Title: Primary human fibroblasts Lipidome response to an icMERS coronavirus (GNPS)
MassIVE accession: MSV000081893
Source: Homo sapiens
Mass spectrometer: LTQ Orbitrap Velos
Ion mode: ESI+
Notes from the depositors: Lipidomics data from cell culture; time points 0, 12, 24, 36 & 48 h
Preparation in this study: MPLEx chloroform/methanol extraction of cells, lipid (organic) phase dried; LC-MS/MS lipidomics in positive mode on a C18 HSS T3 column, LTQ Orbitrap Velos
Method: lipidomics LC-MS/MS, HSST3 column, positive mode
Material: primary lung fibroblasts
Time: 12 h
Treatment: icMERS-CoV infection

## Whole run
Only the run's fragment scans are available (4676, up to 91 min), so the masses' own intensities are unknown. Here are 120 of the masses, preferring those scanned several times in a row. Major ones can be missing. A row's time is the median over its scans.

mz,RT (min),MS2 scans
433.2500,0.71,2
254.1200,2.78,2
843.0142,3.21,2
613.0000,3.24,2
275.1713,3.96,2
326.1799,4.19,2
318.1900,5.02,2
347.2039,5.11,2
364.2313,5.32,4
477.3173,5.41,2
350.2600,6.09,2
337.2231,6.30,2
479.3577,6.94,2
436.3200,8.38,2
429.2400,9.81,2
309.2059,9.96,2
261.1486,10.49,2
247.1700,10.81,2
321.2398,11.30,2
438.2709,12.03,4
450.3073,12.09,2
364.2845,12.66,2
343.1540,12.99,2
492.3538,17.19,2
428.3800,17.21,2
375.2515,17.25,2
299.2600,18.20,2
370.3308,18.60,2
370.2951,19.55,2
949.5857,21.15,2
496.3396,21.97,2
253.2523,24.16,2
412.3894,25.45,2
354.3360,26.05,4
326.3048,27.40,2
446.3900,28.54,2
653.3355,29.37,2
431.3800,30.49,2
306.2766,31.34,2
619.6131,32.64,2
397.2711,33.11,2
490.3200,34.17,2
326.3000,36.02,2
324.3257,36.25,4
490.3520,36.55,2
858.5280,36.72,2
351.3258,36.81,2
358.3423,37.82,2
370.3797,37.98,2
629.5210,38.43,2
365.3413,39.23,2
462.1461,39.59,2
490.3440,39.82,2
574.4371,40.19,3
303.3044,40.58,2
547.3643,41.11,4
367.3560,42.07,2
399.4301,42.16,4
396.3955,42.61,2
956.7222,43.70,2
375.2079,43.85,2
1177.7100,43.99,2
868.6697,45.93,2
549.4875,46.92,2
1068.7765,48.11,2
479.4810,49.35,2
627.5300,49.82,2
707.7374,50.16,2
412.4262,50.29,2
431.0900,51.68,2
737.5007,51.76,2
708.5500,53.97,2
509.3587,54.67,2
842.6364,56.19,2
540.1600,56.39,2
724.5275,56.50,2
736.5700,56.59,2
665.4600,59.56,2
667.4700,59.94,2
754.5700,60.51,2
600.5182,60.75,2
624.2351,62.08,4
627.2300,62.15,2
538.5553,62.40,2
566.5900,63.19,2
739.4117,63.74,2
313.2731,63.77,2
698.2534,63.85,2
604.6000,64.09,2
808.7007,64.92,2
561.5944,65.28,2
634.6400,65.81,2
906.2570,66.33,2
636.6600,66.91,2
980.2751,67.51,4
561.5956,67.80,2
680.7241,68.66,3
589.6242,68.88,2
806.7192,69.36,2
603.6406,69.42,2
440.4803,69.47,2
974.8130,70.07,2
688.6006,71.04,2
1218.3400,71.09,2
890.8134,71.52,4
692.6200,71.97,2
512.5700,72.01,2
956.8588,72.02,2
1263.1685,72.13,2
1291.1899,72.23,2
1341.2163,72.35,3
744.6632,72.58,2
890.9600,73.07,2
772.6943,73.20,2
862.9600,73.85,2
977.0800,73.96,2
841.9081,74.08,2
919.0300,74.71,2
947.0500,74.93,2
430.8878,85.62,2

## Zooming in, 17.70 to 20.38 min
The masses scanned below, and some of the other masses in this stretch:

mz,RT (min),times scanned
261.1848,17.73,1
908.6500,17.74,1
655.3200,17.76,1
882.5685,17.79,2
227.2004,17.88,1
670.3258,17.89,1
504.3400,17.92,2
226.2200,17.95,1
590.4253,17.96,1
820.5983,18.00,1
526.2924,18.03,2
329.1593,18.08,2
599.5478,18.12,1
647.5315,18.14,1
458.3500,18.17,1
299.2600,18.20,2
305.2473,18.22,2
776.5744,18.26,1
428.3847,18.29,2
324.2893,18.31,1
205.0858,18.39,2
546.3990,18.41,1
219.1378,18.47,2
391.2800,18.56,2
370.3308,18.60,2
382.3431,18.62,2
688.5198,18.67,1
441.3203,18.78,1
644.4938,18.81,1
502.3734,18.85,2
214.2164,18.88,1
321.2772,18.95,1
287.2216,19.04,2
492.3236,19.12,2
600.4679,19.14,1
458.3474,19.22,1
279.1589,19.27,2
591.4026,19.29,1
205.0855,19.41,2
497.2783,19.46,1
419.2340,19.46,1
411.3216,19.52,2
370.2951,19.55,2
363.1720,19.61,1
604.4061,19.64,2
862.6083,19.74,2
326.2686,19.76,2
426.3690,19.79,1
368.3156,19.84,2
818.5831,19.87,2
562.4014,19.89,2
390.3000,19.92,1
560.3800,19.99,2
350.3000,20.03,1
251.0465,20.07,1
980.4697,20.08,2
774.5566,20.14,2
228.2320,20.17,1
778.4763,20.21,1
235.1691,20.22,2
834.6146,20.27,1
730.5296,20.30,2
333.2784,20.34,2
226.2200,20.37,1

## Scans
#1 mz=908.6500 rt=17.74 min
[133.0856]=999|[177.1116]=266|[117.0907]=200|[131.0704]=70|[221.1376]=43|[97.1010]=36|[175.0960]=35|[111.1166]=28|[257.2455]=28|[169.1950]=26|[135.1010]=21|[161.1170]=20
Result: Tentatively CCCCCCCCCCCCOCCOCCOCCOCCOCCOCCOCCOCCOCCOCCOCCOCCOCCOCCOCCOCCO or a related isomer (C44H90O17, [M+NH4]+). Class: Organooxygen compounds.
Candidates for C44H90O17 [M+NH4]+, with the chance of each:
- CCCCCCCCCCCCOCCOCCOCCOCCOCCOCCOCCOCCOCCOCCOCCOCCOCCOCCOCCOCCO: 0.35
- none of these: 0.65
Peak assignments:
- 221.1376 = C10H21O5+
- 177.1116 = C8H17O4+
- 133.0856 = C6H13O3+
- 131.0704 = C6H11O3+
- 117.0907 = C6H13O2+

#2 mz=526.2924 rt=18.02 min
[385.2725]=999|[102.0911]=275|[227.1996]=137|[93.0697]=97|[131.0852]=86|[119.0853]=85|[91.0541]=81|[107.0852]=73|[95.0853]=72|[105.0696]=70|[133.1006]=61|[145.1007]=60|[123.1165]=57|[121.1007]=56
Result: [M+H]+ of LPE 22:6, C27H44NO7P (rule-based lipid annotation).
Peak assignments:
- 385.2725 = C25H37O3+
- 227.1996 = C14H27O2+
- 145.1007 = C11H13+
- 133.1006 = C10H13+
- 131.0852 = C10H11+
- 123.1165 = C9H15+
- 121.1007 = C9H13+
- 119.0853 = C9H11+
- 107.0852 = C8H11+
- 105.0696 = C8H9+
- 102.0911 = C5H12NO+
- 95.0853 = C7H11+
- 93.0697 = C7H9+
- 91.0541 = C7H7+

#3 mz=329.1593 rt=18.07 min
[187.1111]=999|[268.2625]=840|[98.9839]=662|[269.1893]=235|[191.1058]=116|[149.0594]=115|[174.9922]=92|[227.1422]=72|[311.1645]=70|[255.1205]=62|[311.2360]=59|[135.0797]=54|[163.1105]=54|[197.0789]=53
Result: Best ion formula, uncertain: C16H25O7+. The call may need more than this one scan.

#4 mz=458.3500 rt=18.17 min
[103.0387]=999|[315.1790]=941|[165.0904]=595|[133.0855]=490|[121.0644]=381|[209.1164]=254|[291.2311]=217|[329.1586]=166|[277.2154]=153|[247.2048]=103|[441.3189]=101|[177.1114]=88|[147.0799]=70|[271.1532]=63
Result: Tentatively CCCCCCC(C)(C)c1ccc(OCCOCCOCCOCCOCCO)cc1 or a related isomer (C25H44O6, [M+NH4]+). Class: Benzene and substituted derivatives.
Candidates for C25H44O6 [M+NH4]+, with the chance of each:
- CCCCCCC(C)(C)c1ccc(OCCOCCOCCOCCOCCO)cc1: 0.22
- CCCCCCCCCc1ccc(OCCOCCOCCOCCOCCO)cc1: 0.16
- none of these: 0.62
Peak assignments:
- 441.3189 = C25H45O6+ loss of NH3
- 315.1790 = C16H27O6+
- 271.1532 = C14H23O5+
- 247.2048 = C17H27O+
- 209.1164 = C12H17O3+
- 165.0904 = C10H13O2+
- 147.0799 = C10H11O+
- 121.0644 = C8H9O+
- 103.0387 = C4H7O3+

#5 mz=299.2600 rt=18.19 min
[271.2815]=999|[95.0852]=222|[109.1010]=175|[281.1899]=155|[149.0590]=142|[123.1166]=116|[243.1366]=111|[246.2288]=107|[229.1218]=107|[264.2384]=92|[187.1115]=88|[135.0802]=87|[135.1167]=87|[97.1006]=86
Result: Low-mass fragments fit 123.1166 C9H15+, 109.1010 C8H13+, 97.1006 C7H13+, 95.0852 C7H11+.

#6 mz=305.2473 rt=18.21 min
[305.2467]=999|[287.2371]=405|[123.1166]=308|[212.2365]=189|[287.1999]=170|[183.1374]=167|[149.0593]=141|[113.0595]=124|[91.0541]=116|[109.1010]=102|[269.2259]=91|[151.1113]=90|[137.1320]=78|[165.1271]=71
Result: Ion C20H33O2+, likely [M+H]+ of C20H32O2; structure open.
Peak assignments:
- 305.2467 = precursor
- 287.2371 = C20H31O+ loss of H2O
- 269.2259 = C20H29+ loss of 2 H2O
- 183.1374 = C11H19O2+
- 165.1271 = C11H17O+
- 151.1113 = C10H15O+
- 149.0593 = C9H9O2+
- 137.1320 = C10H17+
- 123.1166 = C9H15+
- 113.0595 = C6H9O2+
- 109.1010 = C8H13+
- 91.0541 = C7H7+

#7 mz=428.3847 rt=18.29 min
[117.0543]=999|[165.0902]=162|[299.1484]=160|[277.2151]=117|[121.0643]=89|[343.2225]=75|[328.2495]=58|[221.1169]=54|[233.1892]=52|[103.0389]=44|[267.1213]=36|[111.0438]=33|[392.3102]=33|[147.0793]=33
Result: Low-mass fragments fit 117.0543 C5H9O3+. Candidate ion formulas, none certain: C24H50N3O3+, score 0.17.

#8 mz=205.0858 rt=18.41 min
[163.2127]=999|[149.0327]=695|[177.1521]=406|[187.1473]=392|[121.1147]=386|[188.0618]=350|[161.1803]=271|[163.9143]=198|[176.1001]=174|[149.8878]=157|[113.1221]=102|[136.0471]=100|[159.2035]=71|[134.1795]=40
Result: Ion formula C12H13O3+; adduct and structure open. A better scan would help confirm this. Some main peaks are unassigned, so the spectrum may be mixed.

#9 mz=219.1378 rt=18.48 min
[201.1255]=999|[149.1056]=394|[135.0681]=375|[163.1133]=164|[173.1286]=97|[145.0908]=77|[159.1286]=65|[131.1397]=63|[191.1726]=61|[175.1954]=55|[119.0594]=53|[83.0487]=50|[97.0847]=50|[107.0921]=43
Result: Ion C14H19O2+, likely [M+H]+ of C14H18O2; structure open.
Candidates for C14H18O2 [M+H]+, with the chance of each:
- Pterosin B, Cc1cc2c(c(C)c1CCO)C(=O)C(C)C2: 0.36
- none of these: 0.64
Peak assignments:
- 201.1255 = C14H17O+ loss of H2O
- 83.0487 = C5H7O+

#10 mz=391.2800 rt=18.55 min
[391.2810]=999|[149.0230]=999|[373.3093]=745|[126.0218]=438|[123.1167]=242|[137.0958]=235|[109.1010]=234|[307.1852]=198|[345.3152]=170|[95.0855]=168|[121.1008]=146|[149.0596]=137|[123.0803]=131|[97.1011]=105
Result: Best ion formula, uncertain: C22H40NaO4+. A better scan would help confirm this.

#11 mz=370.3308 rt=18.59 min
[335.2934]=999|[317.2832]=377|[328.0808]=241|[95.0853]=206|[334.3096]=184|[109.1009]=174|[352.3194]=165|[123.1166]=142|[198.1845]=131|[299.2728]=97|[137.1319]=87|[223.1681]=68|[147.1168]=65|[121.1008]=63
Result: Ion C22H44NO3+, likely [M+H]+ of C22H43NO3; structure open.
Peak assignments:
- 352.3194 = C22H42NO2+ loss of H2O
- 335.2934 = C22H39O2+ loss of H2O + NH3
- 334.3096 = C22H40NO+ loss of 2 H2O
- 317.2832 = C22H37O+ loss of 2 H2O + NH3
- 299.2728 = C22H35+
- 198.1845 = C12H24NO+
- 147.1168 = C11H15+
- 137.1319 = C10H17+
- 123.1166 = C9H15+
- 121.1008 = C9H13+
- 109.1009 = C8H13+
- 95.0853 = C7H11+

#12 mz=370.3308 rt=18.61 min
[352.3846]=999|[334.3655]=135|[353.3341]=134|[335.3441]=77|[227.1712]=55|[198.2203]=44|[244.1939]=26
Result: Best ion formula, uncertain: C22H44NO3+. Some main peaks are unassigned, so the spectrum may be mixed.

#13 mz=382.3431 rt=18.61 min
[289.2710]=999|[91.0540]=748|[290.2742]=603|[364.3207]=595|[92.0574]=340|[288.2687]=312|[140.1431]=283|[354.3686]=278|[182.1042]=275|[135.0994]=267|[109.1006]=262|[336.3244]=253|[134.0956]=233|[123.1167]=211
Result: Low-mass fragments fit 140.1431 C9H18N+, 134.0956 C9H12N+, 123.1167 C9H15+, 109.1006 C8H13+, 91.0540 C7H7+.

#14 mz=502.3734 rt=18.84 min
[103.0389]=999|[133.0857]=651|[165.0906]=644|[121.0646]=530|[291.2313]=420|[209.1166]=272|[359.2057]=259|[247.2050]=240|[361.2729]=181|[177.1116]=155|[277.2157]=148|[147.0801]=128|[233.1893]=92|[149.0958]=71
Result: Tentatively CCCCCCCCCc1ccc(OCCOCCOCCOCCOCCOCCO)cc1 or a related isomer (C27H48O7, [M+NH4]+).
Candidates for C27H48O7 [M+NH4]+, with the chance of each:
- CCCCCCCCCc1ccc(OCCOCCOCCOCCOCCOCCO)cc1: 0.11
- CCCCCCC(C)(C)c1ccc(OCCOCCOCCOCCOCCOCCO)cc1: 0.09
- none of these: 0.80
Peak assignments:
- 359.2057 = C18H31O7+
- 247.2050 = C17H27O+
- 233.1893 = C16H25O+
- 209.1166 = C12H17O3+
- 165.0906 = C10H13O2+
- 149.0958 = C10H13O+
- 147.0801 = C10H11O+
- 121.0646 = C8H9O+
- 103.0389 = C4H7O3+

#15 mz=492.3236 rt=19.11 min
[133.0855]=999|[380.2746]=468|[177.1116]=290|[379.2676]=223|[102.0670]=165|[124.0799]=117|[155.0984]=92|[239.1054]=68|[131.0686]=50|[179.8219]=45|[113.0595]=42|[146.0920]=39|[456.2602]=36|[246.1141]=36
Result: Best ion formula, uncertain: C28H47NO4P+. This ion alone may not settle the call.

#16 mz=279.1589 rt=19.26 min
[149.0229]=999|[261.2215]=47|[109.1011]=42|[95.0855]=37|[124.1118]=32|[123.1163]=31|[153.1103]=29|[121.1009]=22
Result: Formula C16H22O4, ion [M+H]+. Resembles Dibutyl phthalate (CCCCOC(=O)c1ccccc1C(=O)OCCCC) but not peak for peak; possibly an isomer. Compound class: Benzenoids / Benzene and substituted derivatives.
Peak assignments:
- 149.0229 = C8H5O3+
- 123.1163 = C9H15+
- 121.1009 = C9H13+
- 109.1011 = C8H13+
- 95.0855 = C7H11+

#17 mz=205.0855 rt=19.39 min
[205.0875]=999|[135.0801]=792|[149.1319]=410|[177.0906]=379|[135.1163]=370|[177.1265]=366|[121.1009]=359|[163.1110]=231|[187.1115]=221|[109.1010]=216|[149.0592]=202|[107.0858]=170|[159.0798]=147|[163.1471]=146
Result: Ion formula C12H13O3+; adduct and structure open.
Peak assignments:
- 205.0875 = precursor
- 177.0906 = C11H13O2+ loss of CO
- 159.0798 = C11H11O+ loss of CH2O2
- 149.0592 = C9H9O2+ loss of C3H4O
- 135.0801 = C9H11O+ loss of C3H2O2
- 121.1009 = C9H13+ loss of C3O3
- 107.0858 = C8H11+ loss of C4H2O3

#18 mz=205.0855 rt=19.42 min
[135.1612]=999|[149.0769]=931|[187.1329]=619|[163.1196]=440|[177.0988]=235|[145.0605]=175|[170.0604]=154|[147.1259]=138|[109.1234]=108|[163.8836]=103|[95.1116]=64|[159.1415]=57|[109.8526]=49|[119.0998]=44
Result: Ion formula C12H13O3+; adduct and structure open. A better scan would help confirm this. Some main peaks are unassigned, so the spectrum may be mixed.

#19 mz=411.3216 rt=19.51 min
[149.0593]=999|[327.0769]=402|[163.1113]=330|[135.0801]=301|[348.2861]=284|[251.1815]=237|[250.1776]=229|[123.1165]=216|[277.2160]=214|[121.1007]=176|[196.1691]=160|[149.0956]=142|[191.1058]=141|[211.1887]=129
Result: Ion formula C23H43N2O4+; adduct and structure open. This ion alone may not settle the call.
Peak assignments:
- 277.2160 = C18H29O2+
- 196.1691 = C12H22NO+
- 191.1058 = C12H15O2+
- 163.1113 = C11H15O+
- 149.0956 = C10H13O+
- 149.0593 = C9H9O2+
- 135.0801 = C9H11O+
- 123.1165 = C9H15+
- 121.1007 = C9H13+

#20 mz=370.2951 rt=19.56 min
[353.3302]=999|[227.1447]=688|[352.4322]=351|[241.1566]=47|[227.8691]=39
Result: Ion formula C21H40NO4+; adduct and structure open. A better scan would help confirm this. Some main peaks are unassigned, so the spectrum may be mixed.

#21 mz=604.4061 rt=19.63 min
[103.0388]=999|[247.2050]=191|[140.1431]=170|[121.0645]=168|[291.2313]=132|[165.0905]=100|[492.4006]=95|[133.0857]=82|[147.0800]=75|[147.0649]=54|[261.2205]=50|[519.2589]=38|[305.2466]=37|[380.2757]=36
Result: Tentatively CCCCCCCCCc1ccc(OCCOCCOCCOCCOCCOCCOCCOCC(=O)O)cc1 or a related isomer (C31H54O10, [M+NH4]+).
Candidates for C31H54O10 [M+NH4]+, with the chance of each:
- CCCCCCCCCc1ccc(OCCOCCOCCOCCOCCOCCOCCOCC(=O)O)cc1: 0.37
- CCC(C)CCC(CC)c1ccc(OCCOCCOCCOCCOCCOCCOCCOCC(=O)O)cc1: 0.06
- none of these: 0.57
Peak assignments:
- 291.2313 = C19H31O2+
- 261.2205 = C18H29O+
- 247.2050 = C17H27O+
- 165.0905 = C10H13O2+
- 147.0800 = C10H11O+
- 147.0649 = C6H11O4+
- 133.0857 = C6H13O3+
- 121.0645 = C8H9O+
- 103.0388 = C4H7O3+

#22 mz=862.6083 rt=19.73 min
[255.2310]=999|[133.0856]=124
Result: Tentatively CCCCCCCCCCCCCC(=O)OCCOCCOCCOCCOCCOCCOCCOCCOCCOCCOCCOCCOCCOCCO or a related isomer (C42H84O16, [M+NH4]+). Class: Fatty Acyls.
Candidates for C42H84O16 [M+NH4]+, with the chance of each:
- CCCCCCCCCCCCCC(=O)OCCOCCOCCOCCOCCOCCOCCOCCOCCOCCOCCOCCOCCOCCO: 0.48
- none of these: 0.52
Peak assignments:
- 255.2310 = C16H31O2+
- 133.0856 = C6H13O3+

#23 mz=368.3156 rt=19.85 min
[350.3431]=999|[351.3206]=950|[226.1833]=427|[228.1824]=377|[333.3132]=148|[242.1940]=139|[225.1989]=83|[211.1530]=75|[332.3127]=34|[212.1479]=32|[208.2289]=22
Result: Ion formula C22H42NO3+; adduct and structure open. A better scan would help confirm this. Some main peaks are unassigned, so the spectrum may be mixed.

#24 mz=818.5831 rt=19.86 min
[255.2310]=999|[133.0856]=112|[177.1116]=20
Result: Tentatively CCCCCCCCCCCCCC(=O)OCCOCCOCCOCCOCCOCCOCCOCCOCCOCCOCCOCCOCCO or a related isomer (C40H80O15, [M+NH4]+). Class: Fatty Acyls.
Candidates for C40H80O15 [M+NH4]+, with the chance of each:
- CCCCCCCCCCCCCC(=O)OCCOCCOCCOCCOCCOCCOCCOCCOCCOCCOCCOCCOCCO: 0.45
- none of these: 0.55
Peak assignments:
- 255.2310 = C16H31O2+
- 133.0856 = C6H13O3+

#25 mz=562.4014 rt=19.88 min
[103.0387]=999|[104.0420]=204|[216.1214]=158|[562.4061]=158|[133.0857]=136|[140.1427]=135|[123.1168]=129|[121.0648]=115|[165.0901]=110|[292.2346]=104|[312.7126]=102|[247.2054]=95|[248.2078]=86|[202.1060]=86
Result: Low-mass fragments fit 140.1427 C9H18N+, 123.1168 C9H15+, 103.0387 C4H7O3+.

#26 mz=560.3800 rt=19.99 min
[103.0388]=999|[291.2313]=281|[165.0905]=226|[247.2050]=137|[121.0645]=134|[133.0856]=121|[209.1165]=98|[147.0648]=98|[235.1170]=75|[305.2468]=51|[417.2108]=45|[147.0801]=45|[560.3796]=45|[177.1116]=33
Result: Tentatively CCCCCCCCCc1ccc(OCCOCCOCCOCCOCCOCCOCC(=O)O)cc1 or a related isomer (C29H50O9, [M+NH4]+).
Candidates for C29H50O9 [M+NH4]+, with the chance of each:
- CCCCCCCCCc1ccc(OCCOCCOCCOCCOCCOCCOCC(=O)O)cc1: 0.10
- CCC(C)CCC(CC)c1ccc(OCCOCCOCCOCCOCCOCCOCC(=O)O)cc1: 0.06
- none of these: 0.84
Peak assignments:
- 560.3796 = precursor
- 417.2108 = C20H33O9+
- 305.2468 = C20H33O2+
- 291.2313 = C19H31O2+
- 247.2050 = C17H27O+
- 235.1170 = C10H19O6+
- 209.1165 = C12H17O3+
- 165.0905 = C10H13O2+
- 147.0801 = C10H11O+
- 147.0648 = C6H11O4+
- 133.0856 = C6H13O3+
- 121.0645 = C8H9O+
- 103.0388 = C4H7O3+

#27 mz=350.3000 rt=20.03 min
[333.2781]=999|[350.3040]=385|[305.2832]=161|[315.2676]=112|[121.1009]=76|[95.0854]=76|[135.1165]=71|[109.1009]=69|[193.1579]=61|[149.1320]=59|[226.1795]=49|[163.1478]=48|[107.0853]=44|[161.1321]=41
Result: Low-mass fragments fit 149.1320 C11H17+, 135.1165 C10H15+, 121.1009 C9H13+, 109.1009 C8H13+, 95.0854 C7H11+.

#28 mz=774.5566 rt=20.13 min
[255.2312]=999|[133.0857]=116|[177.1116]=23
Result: Tentatively CCCCCCCCCCCCCC(=O)OCCOCCOCCOCCOCCOCCOCCOCCOCCOCCOCCOCCO or a related isomer (C38H76O14, [M+NH4]+).
Candidates for C38H76O14 [M+NH4]+, with the chance of each:
- CCCCCCCCCCCCCC(=O)OCCOCCOCCOCCOCCOCCOCCOCCOCCOCCOCCOCCO: 0.33
- none of these: 0.67
Peak assignments:
- 255.2312 = C16H31O2+
- 133.0857 = C6H13O3+

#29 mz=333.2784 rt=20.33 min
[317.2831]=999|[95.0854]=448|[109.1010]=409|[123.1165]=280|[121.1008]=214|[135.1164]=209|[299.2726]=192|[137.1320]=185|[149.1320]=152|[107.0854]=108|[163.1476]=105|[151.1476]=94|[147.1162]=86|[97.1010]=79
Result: Ion C22H37O2+, likely [M+H]+ of C22H36O2; structure open.
Candidates for C22H36O2 [M+H]+, with the chance of each:
- Ganaxolone, CC(=O)C1CCC2C3CCC4CC(C)(O)CCC4(C)C3CCC12C: 0.40
- none of these: 0.60
Peak assignments:
- 163.1476 = C12H19+
- 151.1476 = C11H19+
- 149.1320 = C11H17+
- 147.1162 = C11H15+
- 137.1320 = C10H17+
- 135.1164 = C10H15+
- 123.1165 = C9H15+
- 121.1008 = C9H13+
- 109.1010 = C8H13+
- 107.0854 = C8H11+
- 97.1010 = C7H13+
- 95.0854 = C7H11+

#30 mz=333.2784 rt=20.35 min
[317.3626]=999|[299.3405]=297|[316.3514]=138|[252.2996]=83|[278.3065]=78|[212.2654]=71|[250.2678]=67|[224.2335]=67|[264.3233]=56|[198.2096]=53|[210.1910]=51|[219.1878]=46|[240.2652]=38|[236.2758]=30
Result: Ion formula C22H37O2+; adduct and structure open. A better scan would help confirm this. Some main peaks are unassigned, so the spectrum may be mixed.

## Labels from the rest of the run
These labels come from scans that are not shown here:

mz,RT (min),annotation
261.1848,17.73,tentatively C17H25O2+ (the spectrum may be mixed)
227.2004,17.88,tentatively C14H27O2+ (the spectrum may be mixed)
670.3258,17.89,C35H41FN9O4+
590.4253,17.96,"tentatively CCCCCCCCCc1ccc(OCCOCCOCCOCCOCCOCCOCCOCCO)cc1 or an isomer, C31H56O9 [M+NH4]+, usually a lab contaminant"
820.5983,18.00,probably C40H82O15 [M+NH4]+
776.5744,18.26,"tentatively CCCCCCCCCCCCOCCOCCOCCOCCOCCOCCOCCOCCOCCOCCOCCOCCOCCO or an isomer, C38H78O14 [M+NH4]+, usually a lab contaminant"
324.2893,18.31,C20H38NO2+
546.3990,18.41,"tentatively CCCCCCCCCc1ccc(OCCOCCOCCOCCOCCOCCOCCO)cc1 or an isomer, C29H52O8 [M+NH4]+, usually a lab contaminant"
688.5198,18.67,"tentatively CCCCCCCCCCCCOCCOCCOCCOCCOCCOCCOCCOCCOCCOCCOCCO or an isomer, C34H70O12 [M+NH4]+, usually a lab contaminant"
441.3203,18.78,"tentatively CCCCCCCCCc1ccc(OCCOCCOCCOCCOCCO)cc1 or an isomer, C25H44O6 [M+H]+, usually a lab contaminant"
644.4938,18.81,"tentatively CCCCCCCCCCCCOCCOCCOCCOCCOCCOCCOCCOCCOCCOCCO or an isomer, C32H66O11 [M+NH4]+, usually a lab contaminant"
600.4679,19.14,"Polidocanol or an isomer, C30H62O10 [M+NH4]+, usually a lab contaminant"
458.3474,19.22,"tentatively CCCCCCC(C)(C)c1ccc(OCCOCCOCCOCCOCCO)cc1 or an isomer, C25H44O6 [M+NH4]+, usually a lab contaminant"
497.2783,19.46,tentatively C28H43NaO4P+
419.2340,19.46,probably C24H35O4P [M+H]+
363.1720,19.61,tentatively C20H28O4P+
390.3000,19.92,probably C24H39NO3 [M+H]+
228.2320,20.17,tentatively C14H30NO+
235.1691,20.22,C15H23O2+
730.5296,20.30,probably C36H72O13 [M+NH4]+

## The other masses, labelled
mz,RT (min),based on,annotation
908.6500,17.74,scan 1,"tentatively CCCCCCCCCCCCOCCOCCOCCOCCOCCOCCOCCOCCOCCOCCOCCOCCOCCOCCOCCOCCO or an isomer, C44H90O17 [M+NH4]+, usually a lab contaminant"
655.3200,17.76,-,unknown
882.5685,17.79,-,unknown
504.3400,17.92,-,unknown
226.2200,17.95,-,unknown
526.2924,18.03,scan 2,"LPE 22:6, C27H44NO7P [M+H]+"
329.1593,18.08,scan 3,tentatively C16H25O7+
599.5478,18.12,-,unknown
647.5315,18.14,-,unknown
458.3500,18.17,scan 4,"tentatively CCCCCCC(C)(C)c1ccc(OCCOCCOCCOCCOCCO)cc1 or an isomer, C25H44O6 [M+NH4]+, usually a lab contaminant"
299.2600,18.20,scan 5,unknown
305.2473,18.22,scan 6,probably C20H32O2 [M+H]+
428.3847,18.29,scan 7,unknown
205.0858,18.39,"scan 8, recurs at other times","probably C12H13O3+ (the spectrum may be mixed) (perhaps background, or a peak's tail)"
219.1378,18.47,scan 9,probably C14H18O2 [M+H]+
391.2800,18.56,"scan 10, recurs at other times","tentatively C22H40NaO4+ (perhaps background, or a peak's tail)"
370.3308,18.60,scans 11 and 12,probably C22H43NO3 [M+H]+
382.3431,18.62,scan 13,unknown
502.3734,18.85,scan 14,"tentatively CCCCCCCCCc1ccc(OCCOCCOCCOCCOCCOCCO)cc1 or an isomer, C27H48O7 [M+NH4]+, usually a lab contaminant"
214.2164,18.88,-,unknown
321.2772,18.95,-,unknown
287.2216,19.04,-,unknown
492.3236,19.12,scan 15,tentatively C28H47NO4P+
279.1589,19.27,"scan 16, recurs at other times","tentatively Dibutyl phthalate or an isomer, C16H22O4 [M+H]+, usually a lab contaminant (perhaps background, or a peak's tail)"
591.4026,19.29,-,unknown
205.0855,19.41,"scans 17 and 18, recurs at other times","C12H13O3+ (perhaps background, or a peak's tail)"
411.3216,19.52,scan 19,probably C23H43N2O4+
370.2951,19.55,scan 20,probably C21H40NO4+ (the spectrum may be mixed)
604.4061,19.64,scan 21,"tentatively CCCCCCCCCc1ccc(OCCOCCOCCOCCOCCOCCOCCOCC(=O)O)cc1 or an isomer, C31H54O10 [M+NH4]+, usually a lab contaminant"
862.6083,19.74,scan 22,"tentatively CCCCCCCCCCCCCC(=O)OCCOCCOCCOCCOCCOCCOCCOCCOCCOCCOCCOCCOCCOCCO or an isomer, C42H84O16 [M+NH4]+, usually a lab contaminant"
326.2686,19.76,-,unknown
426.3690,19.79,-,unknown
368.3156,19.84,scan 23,probably C22H42NO3+ (the spectrum may be mixed)
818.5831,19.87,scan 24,"tentatively CCCCCCCCCCCCCC(=O)OCCOCCOCCOCCOCCOCCOCCOCCOCCOCCOCCOCCOCCO or an isomer, C40H80O15 [M+NH4]+, usually a lab contaminant"
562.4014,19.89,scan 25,unknown
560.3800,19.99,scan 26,"tentatively CCCCCCCCCc1ccc(OCCOCCOCCOCCOCCOCCOCC(=O)O)cc1 or an isomer, C29H50O9 [M+NH4]+, usually a lab contaminant"
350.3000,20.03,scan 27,unknown
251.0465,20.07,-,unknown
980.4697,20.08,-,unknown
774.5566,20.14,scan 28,"tentatively CCCCCCCCCCCCCC(=O)OCCOCCOCCOCCOCCOCCOCCOCCOCCOCCOCCOCCO or an isomer, C38H76O14 [M+NH4]+, usually a lab contaminant"
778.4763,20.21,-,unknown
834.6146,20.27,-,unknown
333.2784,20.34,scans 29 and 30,probably C22H36O2 [M+H]+
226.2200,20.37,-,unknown